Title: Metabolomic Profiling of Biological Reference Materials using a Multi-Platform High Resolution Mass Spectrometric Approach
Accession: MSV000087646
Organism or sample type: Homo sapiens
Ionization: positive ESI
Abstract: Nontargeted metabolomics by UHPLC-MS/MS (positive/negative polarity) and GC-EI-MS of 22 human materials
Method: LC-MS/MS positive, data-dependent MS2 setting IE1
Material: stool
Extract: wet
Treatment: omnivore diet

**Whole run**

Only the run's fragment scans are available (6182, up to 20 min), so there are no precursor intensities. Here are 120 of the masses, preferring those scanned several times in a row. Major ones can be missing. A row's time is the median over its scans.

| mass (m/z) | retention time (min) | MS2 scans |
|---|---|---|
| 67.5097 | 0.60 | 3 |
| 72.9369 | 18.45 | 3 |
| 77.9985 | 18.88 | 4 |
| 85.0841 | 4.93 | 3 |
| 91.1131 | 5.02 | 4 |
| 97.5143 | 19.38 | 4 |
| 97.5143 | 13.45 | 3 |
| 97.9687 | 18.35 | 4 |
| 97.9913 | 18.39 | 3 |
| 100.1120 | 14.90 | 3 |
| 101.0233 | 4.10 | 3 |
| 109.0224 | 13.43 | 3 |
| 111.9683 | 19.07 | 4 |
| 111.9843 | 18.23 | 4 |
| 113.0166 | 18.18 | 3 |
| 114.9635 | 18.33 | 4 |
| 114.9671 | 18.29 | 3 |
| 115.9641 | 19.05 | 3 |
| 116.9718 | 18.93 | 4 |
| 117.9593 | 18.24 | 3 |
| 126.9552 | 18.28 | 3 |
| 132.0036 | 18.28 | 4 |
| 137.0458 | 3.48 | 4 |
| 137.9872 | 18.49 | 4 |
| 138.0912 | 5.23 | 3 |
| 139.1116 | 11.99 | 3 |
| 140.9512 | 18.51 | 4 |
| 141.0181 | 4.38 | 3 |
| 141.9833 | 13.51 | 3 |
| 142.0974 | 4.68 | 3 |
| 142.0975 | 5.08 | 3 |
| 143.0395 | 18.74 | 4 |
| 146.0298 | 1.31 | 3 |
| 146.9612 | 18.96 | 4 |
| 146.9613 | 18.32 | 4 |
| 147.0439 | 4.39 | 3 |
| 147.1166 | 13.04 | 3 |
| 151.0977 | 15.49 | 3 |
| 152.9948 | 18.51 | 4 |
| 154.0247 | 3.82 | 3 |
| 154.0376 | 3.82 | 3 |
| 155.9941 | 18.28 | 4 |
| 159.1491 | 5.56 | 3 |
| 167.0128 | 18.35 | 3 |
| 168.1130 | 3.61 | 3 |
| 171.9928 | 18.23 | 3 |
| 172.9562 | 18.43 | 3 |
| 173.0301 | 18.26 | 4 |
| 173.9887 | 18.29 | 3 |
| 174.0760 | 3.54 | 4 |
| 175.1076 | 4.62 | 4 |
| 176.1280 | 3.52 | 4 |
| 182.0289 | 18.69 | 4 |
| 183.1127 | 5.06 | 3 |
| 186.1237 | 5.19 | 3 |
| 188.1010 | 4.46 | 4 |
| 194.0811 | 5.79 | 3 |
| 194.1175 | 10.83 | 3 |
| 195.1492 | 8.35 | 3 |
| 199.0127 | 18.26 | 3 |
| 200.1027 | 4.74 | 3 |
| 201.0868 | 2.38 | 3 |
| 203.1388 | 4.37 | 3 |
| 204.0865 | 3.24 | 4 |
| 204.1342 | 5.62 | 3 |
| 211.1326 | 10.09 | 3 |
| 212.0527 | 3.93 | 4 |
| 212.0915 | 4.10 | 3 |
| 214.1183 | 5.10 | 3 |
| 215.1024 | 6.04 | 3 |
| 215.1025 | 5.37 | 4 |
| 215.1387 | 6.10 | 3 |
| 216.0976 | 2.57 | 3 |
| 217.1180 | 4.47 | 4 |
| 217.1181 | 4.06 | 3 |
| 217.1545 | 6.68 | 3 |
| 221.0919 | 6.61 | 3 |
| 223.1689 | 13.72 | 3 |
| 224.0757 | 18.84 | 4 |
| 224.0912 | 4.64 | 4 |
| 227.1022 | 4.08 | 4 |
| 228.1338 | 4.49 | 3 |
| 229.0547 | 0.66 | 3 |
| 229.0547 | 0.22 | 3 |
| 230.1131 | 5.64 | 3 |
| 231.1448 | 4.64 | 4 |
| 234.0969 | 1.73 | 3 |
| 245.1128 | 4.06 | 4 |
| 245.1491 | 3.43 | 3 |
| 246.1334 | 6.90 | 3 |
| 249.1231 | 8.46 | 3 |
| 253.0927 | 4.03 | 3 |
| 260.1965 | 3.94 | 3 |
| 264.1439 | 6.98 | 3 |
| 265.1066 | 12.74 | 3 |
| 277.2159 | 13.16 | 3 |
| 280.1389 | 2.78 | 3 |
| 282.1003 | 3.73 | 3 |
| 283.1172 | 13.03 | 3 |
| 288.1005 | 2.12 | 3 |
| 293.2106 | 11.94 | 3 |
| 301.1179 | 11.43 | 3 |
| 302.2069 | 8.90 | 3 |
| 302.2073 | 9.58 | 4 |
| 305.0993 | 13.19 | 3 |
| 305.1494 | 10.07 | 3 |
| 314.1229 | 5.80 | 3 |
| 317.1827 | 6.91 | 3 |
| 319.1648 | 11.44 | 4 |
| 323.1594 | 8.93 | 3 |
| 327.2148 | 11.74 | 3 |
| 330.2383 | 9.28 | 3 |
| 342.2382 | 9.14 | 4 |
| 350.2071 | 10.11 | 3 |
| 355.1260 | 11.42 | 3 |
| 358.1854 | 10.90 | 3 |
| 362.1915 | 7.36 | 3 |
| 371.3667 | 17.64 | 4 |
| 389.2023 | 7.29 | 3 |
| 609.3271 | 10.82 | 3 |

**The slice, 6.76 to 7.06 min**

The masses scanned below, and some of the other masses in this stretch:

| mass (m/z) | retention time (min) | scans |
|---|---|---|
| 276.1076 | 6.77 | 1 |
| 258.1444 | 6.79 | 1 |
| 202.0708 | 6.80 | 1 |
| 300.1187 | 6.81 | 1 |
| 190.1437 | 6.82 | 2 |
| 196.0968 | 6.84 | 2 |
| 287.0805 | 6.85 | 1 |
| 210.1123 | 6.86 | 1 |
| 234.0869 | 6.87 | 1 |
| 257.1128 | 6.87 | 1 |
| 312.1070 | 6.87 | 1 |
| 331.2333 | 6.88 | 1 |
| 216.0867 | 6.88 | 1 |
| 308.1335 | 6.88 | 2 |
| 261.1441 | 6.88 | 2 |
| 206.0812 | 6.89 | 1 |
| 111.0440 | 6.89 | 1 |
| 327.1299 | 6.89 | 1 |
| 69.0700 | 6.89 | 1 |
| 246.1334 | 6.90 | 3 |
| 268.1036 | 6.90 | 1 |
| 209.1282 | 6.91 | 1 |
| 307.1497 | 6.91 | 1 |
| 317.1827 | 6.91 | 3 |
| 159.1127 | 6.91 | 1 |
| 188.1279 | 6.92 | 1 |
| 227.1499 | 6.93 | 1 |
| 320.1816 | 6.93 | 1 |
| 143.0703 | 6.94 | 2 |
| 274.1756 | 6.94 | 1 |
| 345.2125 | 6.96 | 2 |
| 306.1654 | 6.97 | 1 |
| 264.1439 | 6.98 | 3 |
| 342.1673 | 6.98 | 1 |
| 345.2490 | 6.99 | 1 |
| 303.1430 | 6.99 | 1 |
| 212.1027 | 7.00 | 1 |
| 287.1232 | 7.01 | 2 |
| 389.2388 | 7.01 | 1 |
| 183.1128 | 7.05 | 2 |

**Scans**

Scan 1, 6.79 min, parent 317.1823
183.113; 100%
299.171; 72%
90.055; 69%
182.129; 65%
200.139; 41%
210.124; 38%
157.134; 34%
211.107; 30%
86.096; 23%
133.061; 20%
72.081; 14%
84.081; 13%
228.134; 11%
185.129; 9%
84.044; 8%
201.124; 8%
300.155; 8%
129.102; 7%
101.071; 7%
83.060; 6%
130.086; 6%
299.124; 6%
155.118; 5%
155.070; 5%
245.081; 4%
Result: [M+H]+ of C13H24N4O5; a weak lead is Gln-Val-Ala, CC(NC(=O)C(NC(=O)C(N)CCC(N)=O)C(C)C)C(=O)O or something close to it.
Structure candidates for C13H24N4O5 [M+H]+, most likely first:
  Gln-Val-Ala, CC(NC(=O)C(NC(=O)C(N)CCC(N)=O)C(C)C)C(=O)O 0.36
  not listed 0.64
Peak assignments:
  72.081: C4H10N+
  83.060: C4H7N2+
  84.044: C4H6NO+
  84.081: C5H10N+
  86.096: C5H12N+
  90.055: C3H8NO2+
  101.071: C4H9N2O+
  129.102: C6H13N2O+ (loss of C7H12N2O4)
  130.086: C6H12NO2+ (loss of C7H13N3O3)
  133.061: C4H9N2O3+ (loss of C9H16N2O2)
  155.070: C8H11O3+ (loss of C5H14N4O2)
  155.118: C8H15N2O+ (loss of C5H10N2O4)
  157.134: C8H17N2O+ (loss of C5H8N2O4)
  182.129: C9H16N3O+ (loss of C4H9NO4)
  183.113: C9H15N2O2+ (loss of C4H10N2O3)
  185.129: C9H17N2O2+ (loss of C4H8N2O3)
  200.139: C9H18N3O2+ (loss of C4H7NO3)
  201.124: C9H17N2O3+ (loss of C4H8N2O2)
  210.124: C10H16N3O2+ (loss of C3H9NO3)
  211.107: C10H15N2O3+ (loss of C3H10N2O2)
  228.134: C10H18N3O3+ (loss of C3H7NO2)
  299.171: C13H23N4O4+ (loss of H2O)
  300.155: C13H22N3O5+ (loss of NH3)

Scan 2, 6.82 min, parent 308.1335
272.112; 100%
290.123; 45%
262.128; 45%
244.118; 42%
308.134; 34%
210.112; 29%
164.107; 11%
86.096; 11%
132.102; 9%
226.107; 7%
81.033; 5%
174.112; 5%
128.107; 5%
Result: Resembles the [M+H]+ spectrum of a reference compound (CC(C)CC(NC(C=O)C(O)C(O)C(O)CO)C(=O)O, m/z 294.1547); the precursor differs by +O -H2. Likely C12H21NO8, observed as [M+H]+. Treat the relationship as a lead only.
Peak assignments:
  86.096: C5H12N+
  128.107: C7H14NO+ (loss of C5H8O7)
  132.102: C6H14NO2+ (loss of C6H8O6)
  164.107: C10H14NO+
  174.112: C8H16NO3+ (loss of C4H6O5)
  210.112: C11H16NO3+
  226.107: C11H16NO4+
  244.118: C11H18NO5+ (loss of CH2O2 + H2O)
  262.128: C11H20NO6+ (loss of CH2O2)
  272.112: C12H18NO6+ (loss of 2 H2O)
  290.123: C12H20NO7+ (loss of H2O)
  308.134: C12H22NO8+ precursor

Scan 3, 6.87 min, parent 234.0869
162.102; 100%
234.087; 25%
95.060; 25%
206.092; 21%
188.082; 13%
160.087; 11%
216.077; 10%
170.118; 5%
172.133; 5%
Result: Ion C11H12N3O3+, likely [M+H]+ of C11H11N3O3; structure open.
Structure candidates for C11H11N3O3 [M+H]+, most likely first:
  O=Cc1cccn1C(Cc1cnc[nH]1)C(=O)O (in silico) 0.19
  not listed 0.81
Peak assignments:
  95.060: C5H7N2+ (loss of C6H5NO3)
  160.087: C9H10N3+ (loss of C2H2O3)
  162.102: C9H12N3+ (loss of C2O3)
  188.082: C10H10N3O+ (loss of CH2O2)
  206.092: C10H12N3O2+ (loss of CO)
  216.077: C11H10N3O2+ (loss of H2O)
  234.087: C11H12N3O3+ precursor

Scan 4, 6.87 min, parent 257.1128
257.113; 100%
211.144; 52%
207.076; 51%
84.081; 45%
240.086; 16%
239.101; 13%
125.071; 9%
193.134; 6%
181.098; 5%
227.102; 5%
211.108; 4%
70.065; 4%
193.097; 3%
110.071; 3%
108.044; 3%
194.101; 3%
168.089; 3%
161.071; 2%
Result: Ion C11H17N2O5+, likely [M+H]+ of C11H16N2O5; structure open.
Structure candidates for C11H16N2O5 [M+H]+, most likely first:
  1-(beta-Ribofuranosyl)-1,4-dihydronicotinamide, NC(=O)C1=CN(C2OC(CO)C(O)C2O)C=CC1 0.20
  COC1CCN(C(=O)C2CC(C(=O)O)=NO2)CC1 0.07
  COc1cc([N+](=O)[O-])c(OC)cc1C(O)C(C)N (in silico) 0.04
  not listed 0.69
Peak assignments:
  70.065: C4H8N+ (loss of C7H9NO5)
  84.081: C5H10N+ (loss of C6H7NO5)
  108.044: C6H6NO+ (loss of C5H11NO4)
  125.071: C6H9N2O+ (loss of C5H8O4)
  161.071: C9H9N2O+
  181.098: C9H13N2O2+ (loss of C2H4O3)
  193.097: C10H13N2O2+ (loss of CH2O2 + H2O)
  207.076: C10H11N2O3+
  211.108: C10H15N2O3+ (loss of CH2O2)
  227.102: C10H15N2O4+ (loss of CH2O)
  240.086: C11H14NO5+ (loss of NH3)
  257.113: C11H17N2O5+ precursor

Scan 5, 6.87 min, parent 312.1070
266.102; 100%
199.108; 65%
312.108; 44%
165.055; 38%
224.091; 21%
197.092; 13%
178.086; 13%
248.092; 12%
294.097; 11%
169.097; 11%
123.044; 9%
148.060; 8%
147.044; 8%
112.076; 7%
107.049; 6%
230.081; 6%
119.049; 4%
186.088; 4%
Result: [M+H]+ of C14H17NO7; probably O=C(O)CCC(NC(Cc1ccc(O)cc1)C(=O)O)C(=O)O or a near isomer. Likely class: Carboxylic acids and derivatives.
Structure candidates for C14H17NO7 [M+H]+, most likely first:
  O=C(O)CCC(NC(Cc1ccc(O)cc1)C(=O)O)C(=O)O 0.15
  not listed 0.85
Peak assignments:
  107.049: C7H7O+
  112.076: C6H10NO+
  119.049: C8H7O+ (loss of C6H11NO6)
  123.044: C7H7O2+ (loss of C7H11NO5)
  147.044: C9H7O2+ (loss of C5H11NO5)
  148.060: C5H10NO4+ (loss of C9H8O3)
  165.055: C9H9O3+ (loss of C5H9NO4)
  178.086: C10H12NO2+ (loss of C4H6O5)
  224.091: C11H14NO4+ (loss of C3H4O3)
  230.081: C13H12NO3+
  248.092: C13H14NO4+ (loss of CH2O2 + H2O)
  266.102: C13H16NO5+ (loss of CH2O2)
  294.097: C14H16NO6+ (loss of H2O)
  312.108: C14H18NO7+ precursor

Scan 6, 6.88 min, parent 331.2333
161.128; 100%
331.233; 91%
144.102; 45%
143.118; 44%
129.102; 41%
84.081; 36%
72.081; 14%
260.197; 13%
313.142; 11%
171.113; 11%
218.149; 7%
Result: Ion C15H31N4O4+, likely [M+H]+ of C15H30N4O4; structure open.
Peak assignments:
  72.081: C4H10N+
  84.081: C5H10N+
  129.102: C6H13N2O+
  143.118: C7H15N2O+ (loss of C8H16N2O3)
  144.102: C7H14NO2+ (loss of C8H17N3O2)
  161.128: C7H17N2O2+ (loss of C8H14N2O2)
  171.113: C8H15N2O2+ (loss of C7H16N2O2)
  218.149: C9H20N3O3+ (loss of C6H11NO)
  260.197: C12H26N3O3+ (loss of C3H5NO)
  331.233: C15H31N4O4+ precursor

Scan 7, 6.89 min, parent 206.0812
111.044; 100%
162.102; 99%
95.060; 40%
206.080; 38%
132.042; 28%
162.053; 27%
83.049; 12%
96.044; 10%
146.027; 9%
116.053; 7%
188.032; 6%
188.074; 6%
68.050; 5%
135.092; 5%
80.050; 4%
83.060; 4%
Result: Ion formula probably C11H12NO3+. This ion alone may not settle the call.

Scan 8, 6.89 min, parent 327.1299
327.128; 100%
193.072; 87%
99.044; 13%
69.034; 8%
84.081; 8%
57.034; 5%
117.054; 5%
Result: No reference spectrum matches. Candidate ion formulas, none certain: C13H19N4O6+, score 0.31. Fragments with one fitting formula: 117.054 C5H9O3+, 99.044 C5H7O2+, 84.081 C5H10N+, 69.034 C4H5O+, 57.034 C3H5O+.

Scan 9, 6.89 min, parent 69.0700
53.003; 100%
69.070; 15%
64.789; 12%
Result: Ion formula probably C5H9+. A better scan would help confirm this.

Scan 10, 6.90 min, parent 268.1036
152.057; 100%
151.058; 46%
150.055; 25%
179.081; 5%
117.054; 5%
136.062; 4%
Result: Ion C10H14N5O4+, likely [M+H]+ of C10H13N5O4; structure open. Likely class: Purine nucleosides.
Structure candidates for C10H13N5O4 [M+H]+, most likely first:
  2'-Deoxyguanosine, N=c1nc(O)c2ncn(C3CC(O)C(CO)O3)c2[nH]1 0.41
  Nc1nc(=O)[nH]c2c1ncn2C1CC(O)C(CO)O1 0.04
  not listed 0.55
Peak assignments:
  117.054: C5H9O3+ (loss of C5H5N5O)
  136.062: C5H6N5+ (loss of C5H8O4)
  150.055: C8H8NO2+ (loss of C2H6N4O2)
  152.057: C5H6N5O+ (loss of C5H8O3)
  179.081: C9H11N2O2+ (loss of CH3N3O2)

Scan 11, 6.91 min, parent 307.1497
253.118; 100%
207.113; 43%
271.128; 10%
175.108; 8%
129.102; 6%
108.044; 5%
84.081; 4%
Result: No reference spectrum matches. Candidate ion formulas, none certain: C12H23N2O7+, score 0.72. Top candidate: [M+H]+ of C12H22N2O7. Assuming C12H23N2O7+: fragments: 271.128 C12H19N2O5+, 253.118 C12H17N2O4+, 207.113 C11H15N2O2+, 175.108 C7H15N2O3+, 129.102 C6H13N2O+, 108.044 C6H6NO+, 84.081 C5H10N+. Neutral losses: 2 H2O to 271.128, 3 H2O to 253.118.

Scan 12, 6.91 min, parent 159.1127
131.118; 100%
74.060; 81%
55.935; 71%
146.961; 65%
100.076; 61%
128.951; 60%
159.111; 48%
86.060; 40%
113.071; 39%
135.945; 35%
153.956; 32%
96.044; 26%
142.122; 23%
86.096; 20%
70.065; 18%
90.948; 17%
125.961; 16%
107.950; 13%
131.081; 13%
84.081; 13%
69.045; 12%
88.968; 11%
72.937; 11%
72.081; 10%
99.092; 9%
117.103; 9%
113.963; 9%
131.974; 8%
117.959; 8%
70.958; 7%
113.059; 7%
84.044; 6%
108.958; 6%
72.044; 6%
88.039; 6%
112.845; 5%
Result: Ion formula probably C7H15N2O2+.
Peak assignments:
  69.045: C3H5N2+ (loss of C4H10O2)
  70.065: C4H8N+ (loss of C3H7NO2)
  72.044: C3H6NO+ (loss of C4H9NO)
  72.081: C4H10N+ (loss of C3H5NO2)
  74.060: C3H8NO+ (loss of C4H7NO)
  84.044: C4H6NO+ (loss of C3H9NO)
  84.081: C5H10N+ (loss of C2H5NO2)
  86.060: C4H8NO+ (loss of C3H7NO)
  86.096: C5H12N+ (loss of C2H3NO2)
  88.039: C3H6NO2+ (loss of C4H9N)
  96.044: C5H6NO+
  99.092: C5H11N2+ (loss of C2H4O2)
  100.076: C5H10NO+ (loss of C2H5NO)
  113.059: C6H9O2+ (loss of CH6N2)
  113.071: C5H9N2O+ (loss of C2H6O)
  117.103: C5H13N2O+ (loss of C2H2O)
  131.081: C5H11N2O2+ (loss of C2H4)
  131.118: C6H15N2O+ (loss of CO)
  159.111: C7H15N2O2+ precursor

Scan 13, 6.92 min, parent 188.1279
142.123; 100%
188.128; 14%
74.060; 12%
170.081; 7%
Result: [M+H]+ of C9H17NO3; probably 4-methyl-2-(2-oxopropylamino)pentanoic acid, CC(=O)CNC(CC(C)C)C(=O)O or a near isomer. Likely class: Carboxylic acids and derivatives.
Peak assignments:
  74.060: C3H8NO+ (loss of C6H10O2)
  142.123: C8H16NO+ (loss of CH2O2)
  188.128: C9H18NO3+ precursor

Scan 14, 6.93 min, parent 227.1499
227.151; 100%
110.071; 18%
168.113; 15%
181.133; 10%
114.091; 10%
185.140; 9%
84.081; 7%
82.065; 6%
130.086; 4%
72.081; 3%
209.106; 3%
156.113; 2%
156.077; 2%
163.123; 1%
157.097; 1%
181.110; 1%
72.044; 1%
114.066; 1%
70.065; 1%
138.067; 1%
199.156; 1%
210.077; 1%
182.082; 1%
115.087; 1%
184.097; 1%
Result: The ion is C10H19N4O2+.
Peak assignments:
  70.065: C4H8N+ (loss of C6H11N3O2)
  72.044: C3H6NO+ (loss of C7H13N3O)
  72.081: C4H10N+ (loss of C6H9N3O2)
  82.065: C5H8N+ (loss of C5H11N3O2)
  84.081: C5H10N+ (loss of C5H9N3O2)
  110.071: C5H8N3+ (loss of C5H11NO2)
  114.066: C4H8N3O+ (loss of C6H11NO)
  114.091: C6H12NO+ (loss of C4H7N3O)
  115.087: C5H11N2O+ (loss of C5H8N2O)
  130.086: C6H12NO2+ (loss of C4H7N3)
  138.067: C6H8N3O+ (loss of C4H11NO)
  156.077: C6H10N3O2+ (loss of C4H9N)
  156.113: C7H14N3O+ (loss of C3H5NO)
  157.097: C7H13N2O2+ (loss of C3H6N2)
  168.113: C8H14N3O+ (loss of C2H5NO)
  185.140: C8H17N4O+ (loss of C2H2O)
  199.156: C9H19N4O+ (loss of CO)
  227.151: C10H19N4O2+ precursor

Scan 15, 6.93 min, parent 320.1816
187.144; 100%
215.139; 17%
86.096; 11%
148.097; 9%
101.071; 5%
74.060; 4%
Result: Ion C13H26N3O6+, likely [M+H]+ of C13H25N3O6; structure open.
Structure candidates for C13H25N3O6 [M+H]+, most likely first:
  Thr-Leu-Ser, CC(C)CC(NC(=O)C(N)C(C)O)C(=O)NC(CO)C(=O)O 0.06
  Thr-Ile-Ser, CCC(C)C(NC(=O)C(N)C(C)O)C(=O)NC(CO)C(=O)O 0.04
  not listed 0.90
Peak assignments:
  74.060: C3H8NO+
  86.096: C5H12N+
  101.071: C4H9N2O+
  148.097: C6H14NO3+ (loss of C7H12N2O3)
  187.144: C9H19N2O2+ (loss of C4H7NO4)
  215.139: C10H19N2O3+ (loss of C3H7NO3)

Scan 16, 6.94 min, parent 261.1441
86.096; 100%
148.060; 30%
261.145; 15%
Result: [M+H]+ of C11H20N2O5; probably Leu-Glu, CC(C)CC(N)C(=O)NC(CCC(=O)O)C(=O)O or a near isomer. Likely class: Carboxylic acids and derivatives.
Peak assignments:
  86.096: C5H12N+ (loss of C6H9NO5)
  148.060: C5H10NO4+ (loss of C6H11NO)
  261.145: C11H21N2O5+ precursor

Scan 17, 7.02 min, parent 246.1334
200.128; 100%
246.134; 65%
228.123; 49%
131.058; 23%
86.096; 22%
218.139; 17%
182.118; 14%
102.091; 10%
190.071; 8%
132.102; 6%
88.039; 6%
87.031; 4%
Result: The ion is C11H20NO5+. Likely class: Carboxylic acids and derivatives.
Peak assignments:
  86.096: C5H12N+ (loss of C6H8O5)
  88.039: C3H6NO2+ (loss of C8H14O3)
  102.091: C5H12NO+ (loss of C6H8O4)
  132.102: C6H14NO2+ (loss of C5H6O3)
  182.118: C10H16NO2+ (loss of CH2O2 + H2O)
  190.071: C7H12NO5+ (loss of C4H8)
  200.128: C10H18NO3+ (loss of CH2O2)
  218.139: C10H20NO4+ (loss of CO)
  228.123: C11H18NO4+ (loss of H2O)
  246.134: C11H20NO5+ precursor

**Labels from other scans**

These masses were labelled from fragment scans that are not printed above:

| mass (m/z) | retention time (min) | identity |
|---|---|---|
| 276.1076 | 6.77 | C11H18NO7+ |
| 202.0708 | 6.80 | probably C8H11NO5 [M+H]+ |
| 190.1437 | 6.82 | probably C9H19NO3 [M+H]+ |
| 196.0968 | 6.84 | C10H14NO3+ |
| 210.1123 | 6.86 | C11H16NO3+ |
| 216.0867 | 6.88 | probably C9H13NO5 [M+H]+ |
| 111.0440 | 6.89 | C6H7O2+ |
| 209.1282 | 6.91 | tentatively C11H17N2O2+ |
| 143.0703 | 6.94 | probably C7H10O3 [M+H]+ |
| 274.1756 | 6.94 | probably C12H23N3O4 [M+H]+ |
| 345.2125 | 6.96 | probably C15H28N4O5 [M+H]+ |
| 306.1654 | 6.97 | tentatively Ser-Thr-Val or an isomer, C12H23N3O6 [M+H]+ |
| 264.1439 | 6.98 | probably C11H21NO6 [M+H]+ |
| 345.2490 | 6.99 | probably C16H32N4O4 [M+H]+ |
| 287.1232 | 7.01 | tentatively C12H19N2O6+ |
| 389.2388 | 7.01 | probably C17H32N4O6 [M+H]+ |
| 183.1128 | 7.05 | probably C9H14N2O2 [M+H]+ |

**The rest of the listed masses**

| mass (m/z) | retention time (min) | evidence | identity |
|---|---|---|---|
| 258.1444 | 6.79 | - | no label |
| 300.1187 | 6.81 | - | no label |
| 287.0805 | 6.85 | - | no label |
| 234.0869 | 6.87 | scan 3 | probably C11H11N3O3 [M+H]+ |
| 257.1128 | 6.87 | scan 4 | probably C11H16N2O5 [M+H]+ |
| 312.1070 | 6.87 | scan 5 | likely O=C(O)CCC(NC(Cc1ccc(O)cc1)C(=O)O)C(=O)O or an isomer, C14H17NO7 [M+H]+ |
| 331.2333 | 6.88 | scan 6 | probably C15H30N4O4 [M+H]+ |
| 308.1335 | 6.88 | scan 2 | probably C12H21NO8 [M+H]+ |
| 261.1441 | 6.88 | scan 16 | likely Leu-Glu or an isomer, C11H20N2O5 [M+H]+ |
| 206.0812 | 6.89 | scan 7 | tentatively C11H12NO3+ |
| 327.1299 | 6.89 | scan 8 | no label |
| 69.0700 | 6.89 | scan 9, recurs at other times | tentatively C5H9+ (perhaps background, or a peak's tail) |
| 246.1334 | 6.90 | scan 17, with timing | probably [M+H-H2O]+ of the molecule that gives 264.1439 (C11H21NO6) |
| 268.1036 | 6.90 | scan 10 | probably C10H13N5O4 [M+H]+ |
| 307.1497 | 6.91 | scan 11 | no label |
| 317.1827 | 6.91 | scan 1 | tentatively Gln-Val-Ala or an isomer, C13H24N4O5 [M+H]+ |
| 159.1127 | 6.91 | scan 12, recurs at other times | tentatively C7H15N2O2+ (perhaps background, or a peak's tail) |
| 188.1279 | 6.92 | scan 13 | likely 4-methyl-2-(2-oxopropylamino)pentanoic acid or an isomer, C9H17NO3 [M+H]+ |
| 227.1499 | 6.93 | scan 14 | C10H19N4O2+ |
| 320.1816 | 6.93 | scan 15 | probably C13H25N3O6 [M+H]+ |
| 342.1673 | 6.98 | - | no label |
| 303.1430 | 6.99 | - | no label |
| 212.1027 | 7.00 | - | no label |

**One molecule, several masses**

- At 6.98 min, 2 masses probably come from one molecule, C11H21NO6: 264.1439 [M+H]+ and 246.1334 [M+H-H2O]+.